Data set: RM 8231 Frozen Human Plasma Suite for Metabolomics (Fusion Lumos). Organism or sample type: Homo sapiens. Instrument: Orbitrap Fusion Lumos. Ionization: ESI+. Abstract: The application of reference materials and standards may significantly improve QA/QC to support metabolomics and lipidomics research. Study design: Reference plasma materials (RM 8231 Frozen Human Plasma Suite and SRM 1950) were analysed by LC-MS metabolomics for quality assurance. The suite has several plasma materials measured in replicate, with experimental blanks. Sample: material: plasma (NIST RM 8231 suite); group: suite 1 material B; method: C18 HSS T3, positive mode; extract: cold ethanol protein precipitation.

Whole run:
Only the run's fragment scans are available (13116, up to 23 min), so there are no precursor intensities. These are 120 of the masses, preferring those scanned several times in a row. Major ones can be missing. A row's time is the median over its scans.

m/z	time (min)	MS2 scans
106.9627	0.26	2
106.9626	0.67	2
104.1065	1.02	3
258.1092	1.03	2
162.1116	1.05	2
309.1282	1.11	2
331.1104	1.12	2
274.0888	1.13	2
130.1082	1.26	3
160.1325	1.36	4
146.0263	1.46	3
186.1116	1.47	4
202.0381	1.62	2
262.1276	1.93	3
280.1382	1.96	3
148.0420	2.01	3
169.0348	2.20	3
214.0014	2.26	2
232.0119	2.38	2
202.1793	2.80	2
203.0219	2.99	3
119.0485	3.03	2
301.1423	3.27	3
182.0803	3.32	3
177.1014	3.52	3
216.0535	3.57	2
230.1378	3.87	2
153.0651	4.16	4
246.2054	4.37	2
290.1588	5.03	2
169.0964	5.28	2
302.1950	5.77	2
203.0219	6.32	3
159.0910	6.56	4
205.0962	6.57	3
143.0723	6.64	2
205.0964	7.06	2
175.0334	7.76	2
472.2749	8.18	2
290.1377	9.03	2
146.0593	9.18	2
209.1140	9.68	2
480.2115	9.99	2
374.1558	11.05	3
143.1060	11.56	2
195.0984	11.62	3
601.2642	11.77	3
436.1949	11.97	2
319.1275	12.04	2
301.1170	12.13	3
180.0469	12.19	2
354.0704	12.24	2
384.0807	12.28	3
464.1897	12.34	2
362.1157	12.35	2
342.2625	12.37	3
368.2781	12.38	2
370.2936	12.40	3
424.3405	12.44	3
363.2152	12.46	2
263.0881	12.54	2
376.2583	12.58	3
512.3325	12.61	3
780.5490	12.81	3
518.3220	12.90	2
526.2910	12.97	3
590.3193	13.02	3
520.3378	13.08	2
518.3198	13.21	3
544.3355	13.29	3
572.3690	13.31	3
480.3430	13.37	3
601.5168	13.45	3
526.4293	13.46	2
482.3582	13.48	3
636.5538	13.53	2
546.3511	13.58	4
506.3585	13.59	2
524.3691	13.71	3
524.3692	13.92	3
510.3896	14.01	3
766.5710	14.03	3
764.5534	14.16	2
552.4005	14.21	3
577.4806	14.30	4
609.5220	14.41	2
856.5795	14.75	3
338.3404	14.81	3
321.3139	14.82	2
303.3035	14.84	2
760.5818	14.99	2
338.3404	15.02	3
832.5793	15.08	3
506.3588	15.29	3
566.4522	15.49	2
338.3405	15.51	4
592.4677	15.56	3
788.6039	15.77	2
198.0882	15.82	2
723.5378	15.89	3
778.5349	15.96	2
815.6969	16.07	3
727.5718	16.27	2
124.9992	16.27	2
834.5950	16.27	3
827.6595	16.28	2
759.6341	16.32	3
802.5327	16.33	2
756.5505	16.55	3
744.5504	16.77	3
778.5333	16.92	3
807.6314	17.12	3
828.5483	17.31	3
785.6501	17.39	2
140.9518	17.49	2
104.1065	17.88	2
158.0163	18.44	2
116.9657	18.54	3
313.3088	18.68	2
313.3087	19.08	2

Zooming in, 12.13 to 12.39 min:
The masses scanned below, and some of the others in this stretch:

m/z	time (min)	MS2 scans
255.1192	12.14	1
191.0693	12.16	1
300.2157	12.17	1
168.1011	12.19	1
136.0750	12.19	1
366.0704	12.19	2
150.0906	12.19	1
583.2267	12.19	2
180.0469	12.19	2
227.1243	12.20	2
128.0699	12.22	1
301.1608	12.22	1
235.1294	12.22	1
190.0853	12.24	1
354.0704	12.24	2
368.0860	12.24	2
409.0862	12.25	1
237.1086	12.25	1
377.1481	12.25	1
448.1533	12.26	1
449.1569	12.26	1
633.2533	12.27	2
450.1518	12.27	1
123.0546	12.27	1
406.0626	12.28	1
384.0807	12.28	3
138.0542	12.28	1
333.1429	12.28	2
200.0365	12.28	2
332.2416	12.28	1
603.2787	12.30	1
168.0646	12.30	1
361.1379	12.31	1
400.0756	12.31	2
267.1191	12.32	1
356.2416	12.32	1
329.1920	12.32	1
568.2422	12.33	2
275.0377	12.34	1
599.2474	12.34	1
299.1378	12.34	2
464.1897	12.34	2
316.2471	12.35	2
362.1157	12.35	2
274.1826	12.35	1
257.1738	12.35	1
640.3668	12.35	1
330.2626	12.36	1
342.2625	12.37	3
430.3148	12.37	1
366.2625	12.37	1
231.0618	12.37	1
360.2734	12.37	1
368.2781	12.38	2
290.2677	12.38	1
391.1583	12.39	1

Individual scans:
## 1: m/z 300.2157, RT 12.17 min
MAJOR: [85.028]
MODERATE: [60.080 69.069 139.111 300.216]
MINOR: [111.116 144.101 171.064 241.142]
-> Peaks explained: 85.028 C4H5O2+, 69.069 C5H9+. Lipid: CAR 9:1 (C16H29NO4, [M+H]+).

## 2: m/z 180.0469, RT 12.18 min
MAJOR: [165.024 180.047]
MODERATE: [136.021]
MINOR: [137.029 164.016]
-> Composition C9H10NOS+; not identified further.
Candidates for C9H10NOS [M]+, with the chance of each:
  2-methoxy-3-methyl-1,3-benzothiazol-3-ium, COc1sc2ccccc2[n+]1C, p=0.14
  something else, p=0.86

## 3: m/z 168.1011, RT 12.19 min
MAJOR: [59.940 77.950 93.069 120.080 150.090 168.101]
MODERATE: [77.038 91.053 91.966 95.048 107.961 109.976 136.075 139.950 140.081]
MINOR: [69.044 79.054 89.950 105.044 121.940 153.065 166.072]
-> Assigned product ions: 150.090 C9H12NO+, 120.080 C8H10N+, 93.069 C7H9+. Composition C9H14NO2+; not identified further. Likely class: Pyridines and derivatives.

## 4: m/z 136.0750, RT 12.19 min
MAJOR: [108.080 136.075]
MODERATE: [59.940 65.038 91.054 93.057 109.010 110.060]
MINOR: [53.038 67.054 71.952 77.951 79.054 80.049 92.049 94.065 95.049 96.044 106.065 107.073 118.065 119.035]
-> Composition C8H10NO+; not identified further. May be an in-source fragment.

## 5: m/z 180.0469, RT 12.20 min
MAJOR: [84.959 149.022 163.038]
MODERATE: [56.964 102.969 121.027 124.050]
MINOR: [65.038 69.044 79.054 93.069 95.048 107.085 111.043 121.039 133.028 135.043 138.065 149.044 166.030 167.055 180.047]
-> Composition C9H10NOS+; not identified further. This scan alone may not settle the call. Much of the strong signal is not assigned to this ion.

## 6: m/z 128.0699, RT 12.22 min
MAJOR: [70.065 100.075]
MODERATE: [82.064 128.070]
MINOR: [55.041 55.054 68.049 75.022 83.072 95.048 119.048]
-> Fragments: 100.075 C5H10NO+, 82.064 C5H8N+, 70.065 C4H8N+. Composition C6H10NO2+; not identified further.

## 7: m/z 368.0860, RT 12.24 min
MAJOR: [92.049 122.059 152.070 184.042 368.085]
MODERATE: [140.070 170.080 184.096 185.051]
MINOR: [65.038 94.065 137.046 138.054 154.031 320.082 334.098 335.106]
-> Level 2: Pantoprazole sulfide | C16H15F2N3O3S | [M+H]+ | COc1ccnc(CSc2nc3cc(OC(F)F)ccc3[nH]2)c1OC

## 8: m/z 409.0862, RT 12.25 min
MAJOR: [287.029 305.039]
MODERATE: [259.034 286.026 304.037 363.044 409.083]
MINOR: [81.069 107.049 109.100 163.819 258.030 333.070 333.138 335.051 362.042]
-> Composition C19H19ClNO7+; not identified further. Likely class: Benzene and substituted derivatives. The selected precursor is its M+1 isotope peak.

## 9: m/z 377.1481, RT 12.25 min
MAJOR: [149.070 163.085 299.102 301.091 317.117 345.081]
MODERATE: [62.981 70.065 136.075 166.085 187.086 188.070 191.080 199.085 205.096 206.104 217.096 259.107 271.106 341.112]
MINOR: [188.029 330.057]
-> By mass alone: 166.085 C9H12NO2+, 136.075 C8H10NO+, 70.065 C4H8N+.

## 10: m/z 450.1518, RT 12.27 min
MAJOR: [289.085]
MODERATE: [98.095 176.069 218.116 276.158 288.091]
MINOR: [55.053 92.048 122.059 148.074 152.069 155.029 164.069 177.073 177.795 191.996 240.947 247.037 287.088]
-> By mass alone: 98.095 C6H12N+.

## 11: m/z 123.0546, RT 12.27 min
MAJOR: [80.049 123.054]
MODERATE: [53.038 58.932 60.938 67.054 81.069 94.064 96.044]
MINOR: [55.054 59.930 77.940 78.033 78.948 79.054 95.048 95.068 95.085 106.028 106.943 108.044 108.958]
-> Best structure, with high confidence: Nicotinamide, NC(=O)c1cccnc1 (C6H6N2O, [M+H]+). Likely class: Pyridines and derivatives.
Candidates for C6H6N2O [M+H]+, with the chance of each:
  Nicotinamide, NC(=O)c1cccnc1, p=0.96
  something else, p=0.04

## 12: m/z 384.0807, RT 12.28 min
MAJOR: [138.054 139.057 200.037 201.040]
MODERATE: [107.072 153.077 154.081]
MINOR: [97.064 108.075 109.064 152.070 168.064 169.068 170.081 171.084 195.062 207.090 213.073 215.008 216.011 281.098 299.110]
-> [M+H]+ of C16H15F2N3O4S. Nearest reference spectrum Pantoprazole, COc1ccnc(C[S+]([O-])c2nc3cc(OC(F)F)ccc3[nH]2)c1OC; the fit is partial, so an isomer is as likely. Class: Organoheterocyclic compounds / Benzimidazoles.

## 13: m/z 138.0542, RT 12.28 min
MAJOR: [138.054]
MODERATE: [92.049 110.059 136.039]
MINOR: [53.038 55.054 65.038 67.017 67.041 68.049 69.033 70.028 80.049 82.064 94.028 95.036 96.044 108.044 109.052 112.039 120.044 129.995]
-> Composition C7H8NO2+; not identified further.

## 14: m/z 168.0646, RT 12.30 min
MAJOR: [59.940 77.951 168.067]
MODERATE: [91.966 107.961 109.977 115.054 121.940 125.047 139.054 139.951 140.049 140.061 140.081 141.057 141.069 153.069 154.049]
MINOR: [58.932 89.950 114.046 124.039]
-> By mass alone: 124.039 C6H6NO2+, 115.054 C9H7+.

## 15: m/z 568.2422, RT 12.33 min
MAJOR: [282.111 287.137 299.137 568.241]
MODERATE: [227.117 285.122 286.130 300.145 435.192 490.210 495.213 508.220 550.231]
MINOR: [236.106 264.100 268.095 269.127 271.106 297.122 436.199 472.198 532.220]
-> Likely formula C33H33N3O6 ([M+H]+, ion C33H34N3O6+). Likely class: Tetrapyrroles and derivatives.

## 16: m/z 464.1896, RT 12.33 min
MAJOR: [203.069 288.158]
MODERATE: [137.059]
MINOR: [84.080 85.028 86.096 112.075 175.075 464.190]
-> Fragment formulas: 203.069 C12H11O3+, 137.059 C8H9O2+, 85.028 C4H5O2+. Composition C23H30NO9+; not identified further.

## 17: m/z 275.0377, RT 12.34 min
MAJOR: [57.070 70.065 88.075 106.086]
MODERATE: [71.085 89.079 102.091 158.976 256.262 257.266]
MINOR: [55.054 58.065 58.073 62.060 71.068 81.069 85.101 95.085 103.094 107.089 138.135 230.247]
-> By mass alone: 71.085 C5H11+, 70.065 C4H8N+, 57.070 C4H9+. Possible markers: 70.065 (proline immonium). Ranked ion formulas (unconfirmed): C10H16BrN2O2+, score 0.35.

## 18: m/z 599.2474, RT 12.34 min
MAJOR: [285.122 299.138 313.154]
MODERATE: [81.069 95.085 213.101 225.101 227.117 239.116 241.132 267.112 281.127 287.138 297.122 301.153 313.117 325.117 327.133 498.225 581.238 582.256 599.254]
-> Likely formula C33H34N4O7 ([M+H]+, ion C33H35N4O7+). Likely class: Tetrapyrroles and derivatives.

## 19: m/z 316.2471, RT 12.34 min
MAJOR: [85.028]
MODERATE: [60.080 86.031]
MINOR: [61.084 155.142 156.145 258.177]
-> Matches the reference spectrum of CAR 10:0: C17H33NO4, ion [M+H]+. The spectrum gives chain length, not branching or attachment site. Class: acylcarnitine.

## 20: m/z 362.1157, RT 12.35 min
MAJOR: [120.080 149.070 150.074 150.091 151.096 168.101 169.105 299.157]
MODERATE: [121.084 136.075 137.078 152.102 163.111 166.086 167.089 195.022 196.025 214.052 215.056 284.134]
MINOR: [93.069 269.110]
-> Fragment formulas: 168.101 C9H14NO2+, 166.086 C9H12NO2+, 150.091 C9H12NO+, 149.070 C8H9N2O+, 136.075 C8H10NO+, 120.080 C8H10N+. [M+H]+ of C17H19N3O4S: Omeprazole sulfone, COc1ccc2nc(S(=O)(=O)Cc3ncc(C)c(OC)c3C)[nH]c2c1, or an isomer much like it. Likely class: Benzimidazoles.
Candidates for C17H19N3O4S [M+H]+, with the chance of each:
  Omeprazole sulfone, COc1ccc2nc(S(=O)(=O)Cc3ncc(C)c(OC)c3C)[nH]c2c1, p=0.46
  COc1ccc2nc([S+]([O-])Cc3c(C)c(OC)c(C)c[n+]3[O-])[nH]c2c1, p=0.05
  something else, p=0.49

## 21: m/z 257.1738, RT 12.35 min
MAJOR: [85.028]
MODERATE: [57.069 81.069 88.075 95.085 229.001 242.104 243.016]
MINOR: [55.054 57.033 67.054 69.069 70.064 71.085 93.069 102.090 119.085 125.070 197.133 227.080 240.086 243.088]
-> Ion formula probably C14H25O4+. The call may need more than this one scan.

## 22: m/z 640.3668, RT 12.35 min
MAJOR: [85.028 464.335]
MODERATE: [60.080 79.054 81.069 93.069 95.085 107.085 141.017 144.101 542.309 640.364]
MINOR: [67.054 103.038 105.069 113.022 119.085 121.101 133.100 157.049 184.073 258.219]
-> Mass differences fit C6H8O6 to 464.335. Peaks explained: 542.309 C31H44NO7+, 464.335 C27H46NO5+, 141.017 C6H5O4+, 85.028 C4H5O2+, 81.069 C6H9+, 60.080 C3H10N+. Likely formula C33H53NO11 ([M+H]+, ion C33H54NO11+).
Candidates for C33H53NO11 [M+H]+, with the chance of each:
  C[N+](C)(C)CC(CC(=O)[O-])OC(=O)CCCC=CCC=CCC=CCC=CCCCCCOC1OC(C(=O)O)C(O)C(O)C1O (in silico), p=0.14
  something else, p=0.86

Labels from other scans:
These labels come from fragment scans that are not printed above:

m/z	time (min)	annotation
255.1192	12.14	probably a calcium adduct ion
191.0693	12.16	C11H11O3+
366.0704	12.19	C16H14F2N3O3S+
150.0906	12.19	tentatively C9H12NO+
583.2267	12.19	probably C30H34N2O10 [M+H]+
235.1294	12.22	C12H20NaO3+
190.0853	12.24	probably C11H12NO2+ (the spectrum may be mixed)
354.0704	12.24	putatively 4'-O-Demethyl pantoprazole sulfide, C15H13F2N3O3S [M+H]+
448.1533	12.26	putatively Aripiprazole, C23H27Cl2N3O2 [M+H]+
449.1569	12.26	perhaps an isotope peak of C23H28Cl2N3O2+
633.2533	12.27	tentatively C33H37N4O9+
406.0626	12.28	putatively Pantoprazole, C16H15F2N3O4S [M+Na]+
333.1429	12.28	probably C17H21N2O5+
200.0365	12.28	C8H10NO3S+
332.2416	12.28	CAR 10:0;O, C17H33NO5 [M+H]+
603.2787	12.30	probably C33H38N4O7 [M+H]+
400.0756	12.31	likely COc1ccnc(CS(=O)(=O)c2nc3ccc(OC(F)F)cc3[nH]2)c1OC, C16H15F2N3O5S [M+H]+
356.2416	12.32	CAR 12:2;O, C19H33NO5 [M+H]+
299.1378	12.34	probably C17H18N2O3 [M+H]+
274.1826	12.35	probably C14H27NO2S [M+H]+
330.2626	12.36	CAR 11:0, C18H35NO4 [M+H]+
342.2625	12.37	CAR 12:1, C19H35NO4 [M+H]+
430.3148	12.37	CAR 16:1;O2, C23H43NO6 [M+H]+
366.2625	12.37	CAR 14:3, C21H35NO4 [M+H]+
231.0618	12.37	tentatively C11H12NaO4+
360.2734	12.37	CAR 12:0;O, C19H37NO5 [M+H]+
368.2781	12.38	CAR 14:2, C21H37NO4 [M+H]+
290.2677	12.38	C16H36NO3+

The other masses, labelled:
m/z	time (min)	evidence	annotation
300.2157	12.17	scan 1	CAR 9:1, C16H29NO4 [M+H]+
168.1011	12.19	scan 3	C9H14NO2+
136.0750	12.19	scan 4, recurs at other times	C8H10NO+ (perhaps background, or a peak's tail)
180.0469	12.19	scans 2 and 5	C9H10NOS+
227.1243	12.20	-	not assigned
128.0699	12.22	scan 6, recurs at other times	C6H10NO2+ (perhaps background, or a peak's tail)
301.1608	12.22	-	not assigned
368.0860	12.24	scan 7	putatively Pantoprazole sulfide, C16H15F2N3O3S [M+H]+
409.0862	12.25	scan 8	perhaps an isotope peak of C19H19ClNO7+
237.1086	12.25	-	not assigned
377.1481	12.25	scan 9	not assigned
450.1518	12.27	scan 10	not assigned
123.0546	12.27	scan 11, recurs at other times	Nicotinamide, C6H6N2O [M+H]+ (perhaps background, or a peak's tail)
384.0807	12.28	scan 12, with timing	probably [M+H]+ of the molecule that gives 406.0626 (putatively Pantoprazole)
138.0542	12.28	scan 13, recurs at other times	C7H8NO2+ (perhaps background, or a peak's tail)
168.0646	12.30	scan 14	not assigned
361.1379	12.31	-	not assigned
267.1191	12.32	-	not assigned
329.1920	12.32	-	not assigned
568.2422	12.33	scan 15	probably C33H33N3O6 [M+H]+
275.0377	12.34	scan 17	not assigned
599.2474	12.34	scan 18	probably C33H34N4O7 [M+H]+
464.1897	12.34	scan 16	probably C23H30NO9+
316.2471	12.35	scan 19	putatively CAR 10:0, C17H33NO4 [M+H]+
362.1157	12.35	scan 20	Omeprazole sulfone or an isomer, C17H19N3O4S [M+H]+
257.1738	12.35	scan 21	tentatively C14H25O4+
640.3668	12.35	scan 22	probably C33H53NO11 [M+H]+
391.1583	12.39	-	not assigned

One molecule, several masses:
- At 12.28 min, 2 masses probably come from one molecule, putatively Pantoprazole (C16H15F2N3O4S): 406.0626 [M+Na]+ and 384.0807 [M+H]+.